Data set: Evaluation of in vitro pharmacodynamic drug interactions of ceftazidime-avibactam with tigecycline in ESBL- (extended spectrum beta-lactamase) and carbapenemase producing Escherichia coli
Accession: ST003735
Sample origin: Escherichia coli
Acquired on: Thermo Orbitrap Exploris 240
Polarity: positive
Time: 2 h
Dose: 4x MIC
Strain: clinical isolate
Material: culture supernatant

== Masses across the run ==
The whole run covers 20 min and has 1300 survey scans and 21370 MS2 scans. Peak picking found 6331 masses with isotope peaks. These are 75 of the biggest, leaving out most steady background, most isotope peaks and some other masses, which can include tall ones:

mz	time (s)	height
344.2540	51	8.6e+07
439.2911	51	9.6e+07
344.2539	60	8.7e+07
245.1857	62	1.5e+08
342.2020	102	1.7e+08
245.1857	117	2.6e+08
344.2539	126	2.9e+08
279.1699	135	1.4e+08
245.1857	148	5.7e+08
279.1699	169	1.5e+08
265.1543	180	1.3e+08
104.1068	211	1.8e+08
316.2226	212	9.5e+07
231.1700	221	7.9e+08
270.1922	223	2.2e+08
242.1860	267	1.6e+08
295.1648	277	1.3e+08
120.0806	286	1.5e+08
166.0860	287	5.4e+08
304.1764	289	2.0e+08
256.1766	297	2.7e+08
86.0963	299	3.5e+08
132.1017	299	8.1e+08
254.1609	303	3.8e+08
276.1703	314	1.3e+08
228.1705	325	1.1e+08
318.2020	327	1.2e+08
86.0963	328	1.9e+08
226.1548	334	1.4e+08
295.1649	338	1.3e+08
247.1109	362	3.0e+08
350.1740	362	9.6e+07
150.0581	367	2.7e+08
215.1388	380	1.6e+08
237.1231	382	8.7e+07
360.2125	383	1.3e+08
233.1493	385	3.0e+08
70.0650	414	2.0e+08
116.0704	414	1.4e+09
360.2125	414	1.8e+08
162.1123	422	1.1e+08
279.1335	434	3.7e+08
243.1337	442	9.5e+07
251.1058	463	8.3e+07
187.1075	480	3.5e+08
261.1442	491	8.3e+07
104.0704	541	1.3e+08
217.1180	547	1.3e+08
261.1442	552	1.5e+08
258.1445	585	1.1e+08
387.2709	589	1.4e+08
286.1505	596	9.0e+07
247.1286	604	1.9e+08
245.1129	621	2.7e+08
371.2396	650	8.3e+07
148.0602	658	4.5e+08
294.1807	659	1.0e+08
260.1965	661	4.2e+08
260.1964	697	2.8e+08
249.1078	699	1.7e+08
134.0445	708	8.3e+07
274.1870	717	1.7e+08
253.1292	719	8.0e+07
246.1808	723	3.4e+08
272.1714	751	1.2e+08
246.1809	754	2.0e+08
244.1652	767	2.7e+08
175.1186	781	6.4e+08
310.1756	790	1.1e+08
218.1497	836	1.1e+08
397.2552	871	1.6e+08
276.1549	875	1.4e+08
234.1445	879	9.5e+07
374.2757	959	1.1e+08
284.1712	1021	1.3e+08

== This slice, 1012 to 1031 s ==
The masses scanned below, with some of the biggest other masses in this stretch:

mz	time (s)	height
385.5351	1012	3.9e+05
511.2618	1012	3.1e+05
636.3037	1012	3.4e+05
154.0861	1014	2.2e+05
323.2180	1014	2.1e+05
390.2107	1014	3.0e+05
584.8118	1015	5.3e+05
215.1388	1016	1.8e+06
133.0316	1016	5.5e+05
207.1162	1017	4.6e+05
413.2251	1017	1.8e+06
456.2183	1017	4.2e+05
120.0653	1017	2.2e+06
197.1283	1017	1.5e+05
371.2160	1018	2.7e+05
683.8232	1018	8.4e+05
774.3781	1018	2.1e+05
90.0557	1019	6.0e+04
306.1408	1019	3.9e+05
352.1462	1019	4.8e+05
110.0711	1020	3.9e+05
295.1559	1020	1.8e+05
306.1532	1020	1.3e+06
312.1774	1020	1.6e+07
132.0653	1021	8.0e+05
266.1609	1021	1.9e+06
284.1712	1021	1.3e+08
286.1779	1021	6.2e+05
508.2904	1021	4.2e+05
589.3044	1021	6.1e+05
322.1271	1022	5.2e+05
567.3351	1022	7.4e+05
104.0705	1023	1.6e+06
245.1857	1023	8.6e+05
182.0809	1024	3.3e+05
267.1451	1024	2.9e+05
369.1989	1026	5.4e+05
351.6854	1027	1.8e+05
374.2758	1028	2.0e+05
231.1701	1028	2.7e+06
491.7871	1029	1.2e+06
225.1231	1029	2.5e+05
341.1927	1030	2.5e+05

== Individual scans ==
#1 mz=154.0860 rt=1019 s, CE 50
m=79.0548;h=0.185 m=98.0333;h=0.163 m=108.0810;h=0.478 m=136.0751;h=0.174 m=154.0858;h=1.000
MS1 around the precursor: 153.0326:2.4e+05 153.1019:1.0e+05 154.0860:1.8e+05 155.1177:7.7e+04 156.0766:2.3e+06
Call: C8H12NO2+; most likely C8H11NO2 as [M+H]+. No structure assigned. Confidence 0.87.
Structure candidates for C8H11NO2 [M+H]+, most likely first: 4-Deoxypyridoxine, Cc1ncc(CO)c(C)c1O (0.41); 2-ethylidene-4-(methylideneamino)pent-3-enoic acid, C=NC(C)=CC(=CC)C(=O)O (0.04); something else (0.55)
Assigned peaks: 154.0858 precursor; 136.0751 C8H10NO+ (H2O lost); 108.0810 C7H10N+ (CH2O2 lost); 79.0548 C6H7+ (C2H5NO2 lost)

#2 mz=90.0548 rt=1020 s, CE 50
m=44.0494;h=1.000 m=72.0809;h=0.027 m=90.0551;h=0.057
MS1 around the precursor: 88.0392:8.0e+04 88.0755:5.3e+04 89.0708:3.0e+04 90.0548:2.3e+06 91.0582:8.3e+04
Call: Tentatively Alanine, CC(N)C(=O)O (C3H7NO2, [M+H]+). Confidence 0.51. Class: Carboxylic acids and derivatives.
Structure candidates for C3H7NO2 [M+H]+, most likely first: Alanine, CC(N)C(=O)O (0.51); Sarcosine, CNCC(=O)O (0.13); something else (0.36)
Assigned peaks: 90.0551 precursor; 44.0494 C2H6N+ (CH2O2 lost)

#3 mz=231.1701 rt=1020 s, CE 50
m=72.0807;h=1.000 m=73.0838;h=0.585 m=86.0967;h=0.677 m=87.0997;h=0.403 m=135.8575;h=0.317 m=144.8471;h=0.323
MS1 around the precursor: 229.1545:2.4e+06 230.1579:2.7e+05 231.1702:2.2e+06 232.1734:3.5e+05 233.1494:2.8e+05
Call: C11H23N2O3+; most likely C11H22N2O3 as [M+H]+. No structure assigned. Confidence 0.96. Class: Carboxylic acids and derivatives.
Structure candidates for C11H22N2O3 [M+H]+, most likely first: Valylleucine, CC(C)CC(NC(=O)C(N)C(C)C)C(=O)O (0.13); ValylIsoleucine, CCC(C)C(NC(=O)C(N)C(C)C)C(=O)O (0.09); something else (0.78)
Assigned peaks: 86.0967 C5H12N+ (C6H11NO3 lost); 72.0807 C4H10N+ (C7H13NO3 lost)

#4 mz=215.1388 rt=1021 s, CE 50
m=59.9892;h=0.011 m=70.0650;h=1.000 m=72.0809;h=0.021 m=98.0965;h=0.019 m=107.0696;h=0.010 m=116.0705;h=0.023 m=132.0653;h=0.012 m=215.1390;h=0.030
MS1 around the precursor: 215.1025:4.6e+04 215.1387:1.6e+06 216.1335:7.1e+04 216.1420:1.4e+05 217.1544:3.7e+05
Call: Likely H-Pro-Val-OH, CC(C)C(NC(=O)C1CCCN1)C(=O)O or a close isomer (C10H18N2O3, [M+H]+). Confidence 0.78.
Assigned peaks: 215.1390 precursor; 70.0650 C4H8N+ (C6H11NO3 lost)

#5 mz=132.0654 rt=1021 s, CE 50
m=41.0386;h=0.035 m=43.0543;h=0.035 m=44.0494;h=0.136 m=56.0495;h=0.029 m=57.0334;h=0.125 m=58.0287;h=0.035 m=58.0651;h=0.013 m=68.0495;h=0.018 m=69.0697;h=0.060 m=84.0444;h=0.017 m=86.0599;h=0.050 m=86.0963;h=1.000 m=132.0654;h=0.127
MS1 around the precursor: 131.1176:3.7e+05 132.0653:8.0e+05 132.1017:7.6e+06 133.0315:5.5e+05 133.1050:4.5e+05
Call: The ion is C5H10NO3+. Much of the strong signal is not assigned to this ion. The spectrum may be mixed.

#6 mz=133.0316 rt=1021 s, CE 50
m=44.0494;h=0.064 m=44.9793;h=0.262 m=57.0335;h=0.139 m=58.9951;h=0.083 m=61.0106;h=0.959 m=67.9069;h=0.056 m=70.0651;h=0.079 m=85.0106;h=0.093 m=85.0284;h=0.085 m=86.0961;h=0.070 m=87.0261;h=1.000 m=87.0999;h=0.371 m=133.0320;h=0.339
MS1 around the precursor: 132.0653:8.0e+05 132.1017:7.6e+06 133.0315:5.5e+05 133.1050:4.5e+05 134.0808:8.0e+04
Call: C5H9O2S+; most likely C5H8O2S as [M+H]+. No structure assigned. Confidence 0.73. The spectrum may be mixed.
Structure candidates for C5H8O2S [M+H]+, most likely first: 3-methylsulfanyloxolan-2-one, CSC1CCOC1=O (0.19); something else (0.81)
Assigned peaks: 133.0320 precursor; 87.0261 C4H7S+ (CH2O2 lost); 85.0284 C4H5O2+ (CH4S lost); 85.0106 C4H5S+ (CH4O2 lost); 61.0106 C2H5S+ (C3H4O2 lost); 58.9951 C2H3S+ (C3H6O2 lost); 57.0335 C3H5O+ (C2H4OS lost); 44.9793 CHS+ (C4H8O2 lost)

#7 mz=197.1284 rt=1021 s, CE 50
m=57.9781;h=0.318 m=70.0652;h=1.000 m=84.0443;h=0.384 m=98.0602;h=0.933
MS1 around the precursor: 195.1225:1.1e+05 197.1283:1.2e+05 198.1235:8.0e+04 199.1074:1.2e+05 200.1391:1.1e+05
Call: C10H17N2O2+; most likely C10H16N2O2 as [M+H]+. No structure assigned. Confidence 0.87.
Assigned peaks: 98.0602 C5H8NO+ (C5H9NO lost); 84.0443 C4H6NO+ (C6H11NO lost); 70.0652 C4H8N+ (C6H9NO2 lost)

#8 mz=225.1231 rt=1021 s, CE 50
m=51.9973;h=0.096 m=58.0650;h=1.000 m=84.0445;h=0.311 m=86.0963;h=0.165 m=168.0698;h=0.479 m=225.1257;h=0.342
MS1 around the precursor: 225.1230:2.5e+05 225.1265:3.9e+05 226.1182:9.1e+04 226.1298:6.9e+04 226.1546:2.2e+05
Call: The ion is C11H17N2O3+. This scan alone may not settle the call. Confidence 0.97. The spectrum may be mixed.
Assigned peaks: 225.1257 precursor; 86.0963 C5H12N+ (C6H5NO3 lost); 84.0445 C4H6NO+ (C7H11NO2 lost); 58.0650 C3H8N+ (C8H9NO3 lost)

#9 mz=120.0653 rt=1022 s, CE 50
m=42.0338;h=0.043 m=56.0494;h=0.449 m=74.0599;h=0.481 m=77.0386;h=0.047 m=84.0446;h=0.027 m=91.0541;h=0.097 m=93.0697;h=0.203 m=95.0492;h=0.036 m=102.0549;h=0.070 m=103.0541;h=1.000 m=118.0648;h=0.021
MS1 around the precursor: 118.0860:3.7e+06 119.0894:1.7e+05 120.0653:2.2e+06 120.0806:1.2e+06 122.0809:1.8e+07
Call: The ion is C4H10NO3+.

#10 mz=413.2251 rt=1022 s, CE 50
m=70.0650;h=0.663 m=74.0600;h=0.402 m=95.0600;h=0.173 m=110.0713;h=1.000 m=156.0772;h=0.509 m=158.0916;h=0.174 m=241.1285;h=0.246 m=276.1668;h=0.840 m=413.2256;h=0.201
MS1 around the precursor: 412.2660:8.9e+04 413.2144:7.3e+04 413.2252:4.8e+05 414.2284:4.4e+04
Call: Tentatively CC(O)C(N)C(=O)NC(CCCN=C(N)N)C(=O)NC(Cc1cnc[nH]1)C(=O)O or a related isomer (C16H28N8O5, [M+H]+). Confidence 0.55. Class: Polypeptides.
Assigned peaks: 413.2256 precursor; 276.1668 C10H22N5O4+ (C6H7N3O lost); 241.1285 C10H17N4O3+ (C6H12N4O2 lost); 158.0916 C6H12N3O2+; 156.0772 C6H10N3O2+; 110.0713 C5H8N3+; 95.0600 C5H7N2+; 74.0600 C3H8NO+; 70.0650 C4H8N+

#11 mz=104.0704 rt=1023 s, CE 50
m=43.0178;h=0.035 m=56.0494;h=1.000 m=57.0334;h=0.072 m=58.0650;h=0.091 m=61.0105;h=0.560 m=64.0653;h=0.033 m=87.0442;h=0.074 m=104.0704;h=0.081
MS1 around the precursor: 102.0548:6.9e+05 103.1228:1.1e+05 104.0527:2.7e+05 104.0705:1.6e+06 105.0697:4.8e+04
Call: C4H10NO2+; most likely C4H9NO2 as [M+H]+. No structure assigned. Confidence 0.86.
Structure candidates for C4H9NO2 [M+H]+, most likely first: (3-aminooxetan-3-yl)methanol, NC1(CO)COC1 (0.11); something else (0.89)
Assigned peaks: 104.0704 precursor; 87.0442 C4H7O2+ (NH3 lost); 58.0650 C3H8N+ (CH2O2 lost); 57.0334 C3H5O+ (CH5NO lost); 56.0494 C3H6N+ (CH4O2 lost)

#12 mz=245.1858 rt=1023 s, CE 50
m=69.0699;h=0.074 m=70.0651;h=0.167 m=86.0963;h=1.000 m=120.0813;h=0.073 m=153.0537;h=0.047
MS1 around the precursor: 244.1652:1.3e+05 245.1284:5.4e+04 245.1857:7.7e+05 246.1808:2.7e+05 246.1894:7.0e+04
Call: Tentatively H-Leu-Ile-OH, CCC(C)C(NC(=O)C(N)CC(C)C)C(=O)O or a related isomer (C12H24N2O3, [M+H]+). Confidence 0.57. Class: Carboxylic acids and derivatives.
Assigned peaks: 120.0813 C8H10N+; 86.0963 C5H12N+ (C7H13NO3 lost); 70.0651 C4H8N+ (C8H17NO3 lost); 69.0699 C5H9+ (C7H16N2O3 lost)

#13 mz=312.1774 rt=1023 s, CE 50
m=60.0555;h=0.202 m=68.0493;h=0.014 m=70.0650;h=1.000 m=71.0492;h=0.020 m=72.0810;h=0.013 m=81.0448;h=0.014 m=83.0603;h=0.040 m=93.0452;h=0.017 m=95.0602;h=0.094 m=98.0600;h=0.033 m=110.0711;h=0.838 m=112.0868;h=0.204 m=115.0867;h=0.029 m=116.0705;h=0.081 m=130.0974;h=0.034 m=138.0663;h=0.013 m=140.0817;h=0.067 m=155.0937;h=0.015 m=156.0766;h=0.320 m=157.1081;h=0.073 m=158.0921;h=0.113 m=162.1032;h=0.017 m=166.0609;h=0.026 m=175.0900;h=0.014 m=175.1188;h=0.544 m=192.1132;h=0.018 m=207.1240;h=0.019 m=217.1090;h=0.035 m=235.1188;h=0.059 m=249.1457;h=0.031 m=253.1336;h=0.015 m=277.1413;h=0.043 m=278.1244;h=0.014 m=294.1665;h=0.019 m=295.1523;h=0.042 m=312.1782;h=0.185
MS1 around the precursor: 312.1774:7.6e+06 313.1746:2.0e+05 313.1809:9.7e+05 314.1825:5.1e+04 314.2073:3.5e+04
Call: Tentatively arginylhistidine, N=C(N)NCCCC(N)C(=O)NC(Cc1cnc[nH]1)C(=O)O or a related isomer (C12H21N7O3, [M+H]+). Confidence 0.51. Class: Carboxylic acids and derivatives.
Structure candidates for C12H21N7O3 [M+H]+, most likely first: arginylhistidine, N=C(N)NCCCC(N)C(=O)NC(Cc1cnc[nH]1)C(=O)O (0.32); histidylarginine, NC(N)=NCCCC(NC(=O)C(N)Cc1cnc[nH]1)C(=O)O (0.05); something else (0.63)
Assigned peaks: 312.1782 precursor; 277.1413 C12H17N6O2+ (H2O + NH3 lost); 235.1188 C11H15N4O2+ (CH7N3O lost); 175.1188 C6H15N4O2+ (C6H7N3O lost); 158.0921 C6H12N3O2+ (C6H10N4O lost); 157.1081 C6H13N4O+ (C6H9N3O2 lost); 156.0766 C6H10N3O2+ (C6H12N4O lost); 140.0817 C6H10N3O+ (C6H12N4O2 lost); 116.0705 C5H10NO2+ (C7H12N6O lost); 112.0868 C5H10N3+; 110.0711 C5H8N3+; 95.0602 C5H7N2+; 70.0650 C4H8N+

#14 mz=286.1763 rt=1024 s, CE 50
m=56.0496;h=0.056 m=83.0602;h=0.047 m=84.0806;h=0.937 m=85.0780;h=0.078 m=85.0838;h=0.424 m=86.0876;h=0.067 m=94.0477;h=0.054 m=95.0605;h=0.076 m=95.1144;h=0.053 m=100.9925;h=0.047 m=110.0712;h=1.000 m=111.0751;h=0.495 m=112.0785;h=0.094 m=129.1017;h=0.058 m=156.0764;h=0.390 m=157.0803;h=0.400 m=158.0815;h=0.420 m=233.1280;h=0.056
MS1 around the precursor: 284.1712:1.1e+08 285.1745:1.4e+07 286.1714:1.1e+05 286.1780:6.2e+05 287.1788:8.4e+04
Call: By mass alone: 158.0815 C7H12NO3+, 156.0764 C6H10N3O2+, 129.1017 C6H13N2O+, 110.0712 C5H8N3+, 95.0605 C5H7N2+, 84.0806 C5H10N+, 56.0496 C3H6N+. Commonly read as 110.0712 (histidine immonium), 84.0806 (lysine or pipecolate immonium), though other structures fit.

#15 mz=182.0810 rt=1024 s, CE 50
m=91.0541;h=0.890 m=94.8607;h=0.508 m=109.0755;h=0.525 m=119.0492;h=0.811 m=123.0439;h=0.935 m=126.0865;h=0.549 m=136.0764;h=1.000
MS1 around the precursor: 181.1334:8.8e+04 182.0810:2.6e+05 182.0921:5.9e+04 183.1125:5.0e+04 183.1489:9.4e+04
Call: Tentatively Tyrosine, NC(Cc1ccc(O)cc1)C(=O)O or a related isomer (C9H11NO3, [M+H]+). This scan alone may not settle the call. Confidence 0.51.
Structure candidates for C9H11NO3 [M+H]+, most likely first: Tyrosine, NC(Cc1ccc(O)cc1)C(=O)O (0.39); o-Tyrosine, NC(Cc1ccccc1O)C(=O)O (0.04); 3-Hydroxyphenylalanine, NC(Cc1cccc(O)c1)C(=O)O (0.03); something else (0.54)
Assigned peaks: 136.0764 C8H10NO+ (CH2O2 lost); 123.0439 C7H7O2+ (C2H5NO lost); 119.0492 C8H7O+ (CH5NO2 lost); 91.0541 C7H7+ (C2H5NO3 lost)

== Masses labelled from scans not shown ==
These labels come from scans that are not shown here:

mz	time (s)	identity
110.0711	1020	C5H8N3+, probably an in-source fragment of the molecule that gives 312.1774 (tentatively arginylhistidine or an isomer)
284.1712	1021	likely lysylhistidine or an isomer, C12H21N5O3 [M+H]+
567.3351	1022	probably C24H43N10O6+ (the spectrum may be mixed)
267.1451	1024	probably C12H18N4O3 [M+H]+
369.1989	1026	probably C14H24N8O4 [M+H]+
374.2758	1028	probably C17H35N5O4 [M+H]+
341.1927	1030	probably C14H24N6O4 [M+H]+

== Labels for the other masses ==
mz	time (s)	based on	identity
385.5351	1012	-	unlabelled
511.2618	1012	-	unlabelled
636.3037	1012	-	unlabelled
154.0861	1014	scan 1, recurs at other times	probably C8H11NO2 [M+H]+ (perhaps background, or a peak's tail)
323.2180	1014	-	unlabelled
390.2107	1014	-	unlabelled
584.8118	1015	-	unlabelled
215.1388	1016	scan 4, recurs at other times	likely H-Pro-Val-OH or an isomer, C10H18N2O3 [M+H]+ (perhaps background, or a peak's tail)
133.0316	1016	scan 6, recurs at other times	probably C5H8O2S [M+H]+ (the spectrum may be mixed) (perhaps background, or a peak's tail)
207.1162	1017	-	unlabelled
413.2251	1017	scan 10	tentatively CC(O)C(N)C(=O)NC(CCCN=C(N)N)C(=O)NC(Cc1cnc[nH]1)C(=O)O or an isomer, C16H28N8O5 [M+H]+
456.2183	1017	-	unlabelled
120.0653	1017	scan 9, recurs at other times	probably C4H10NO3+ (perhaps background, or a peak's tail)
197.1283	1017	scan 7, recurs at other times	probably C10H16N2O2 [M+H]+ (perhaps background, or a peak's tail)
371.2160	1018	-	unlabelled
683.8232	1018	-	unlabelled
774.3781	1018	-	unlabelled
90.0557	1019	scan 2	tentatively Alanine, C3H7NO2 [M+H]+
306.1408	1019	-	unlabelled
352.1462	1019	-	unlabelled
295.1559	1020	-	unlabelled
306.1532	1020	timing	probably [M+Na]+ of the molecule that gives 284.1712 (likely lysylhistidine or an isomer)
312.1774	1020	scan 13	tentatively arginylhistidine or an isomer, C12H21N7O3 [M+H]+
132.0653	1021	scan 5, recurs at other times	probably C5H10NO3+ (the spectrum may be mixed) (perhaps background, or a peak's tail)
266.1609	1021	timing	probably [M+H-H2O]+ of the molecule that gives 284.1712 (likely lysylhistidine or an isomer)
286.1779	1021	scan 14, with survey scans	probably an isotope peak of 284.1712
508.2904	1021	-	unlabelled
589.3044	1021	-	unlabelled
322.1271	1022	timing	probably [M+K]+ of the molecule that gives 284.1712 (likely lysylhistidine or an isomer)
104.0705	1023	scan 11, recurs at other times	probably C4H9NO2 [M+H]+ (perhaps background, or a peak's tail)
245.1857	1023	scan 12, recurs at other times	tentatively H-Leu-Ile-OH or an isomer, C12H24N2O3 [M+H]+ (perhaps background, or a peak's tail)
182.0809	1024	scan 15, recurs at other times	tentatively Tyrosine or an isomer, C9H11NO3 [M+H]+ (perhaps background, or a peak's tail)
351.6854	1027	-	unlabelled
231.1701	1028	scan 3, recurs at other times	probably C11H22N2O3 [M+H]+ (perhaps background, or a peak's tail)
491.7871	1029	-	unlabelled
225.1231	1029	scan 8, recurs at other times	probably C11H17N2O3+ (the spectrum may be mixed) (perhaps background, or a peak's tail)

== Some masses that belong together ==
- At 1020 s, 2 masses probably come from one molecule, tentatively arginylhistidine or an isomer (C12H21N7O3): 312.1774 [M+H]+ and 110.0711 fragment.
- At 1021 s, 4 masses probably come from one molecule, likely lysylhistidine or an isomer (C12H21N5O3): 284.1712 [M+H]+, 306.1532 [M+Na]+, 322.1271 [M+K]+ and 266.1609 [M+H-H2O]+.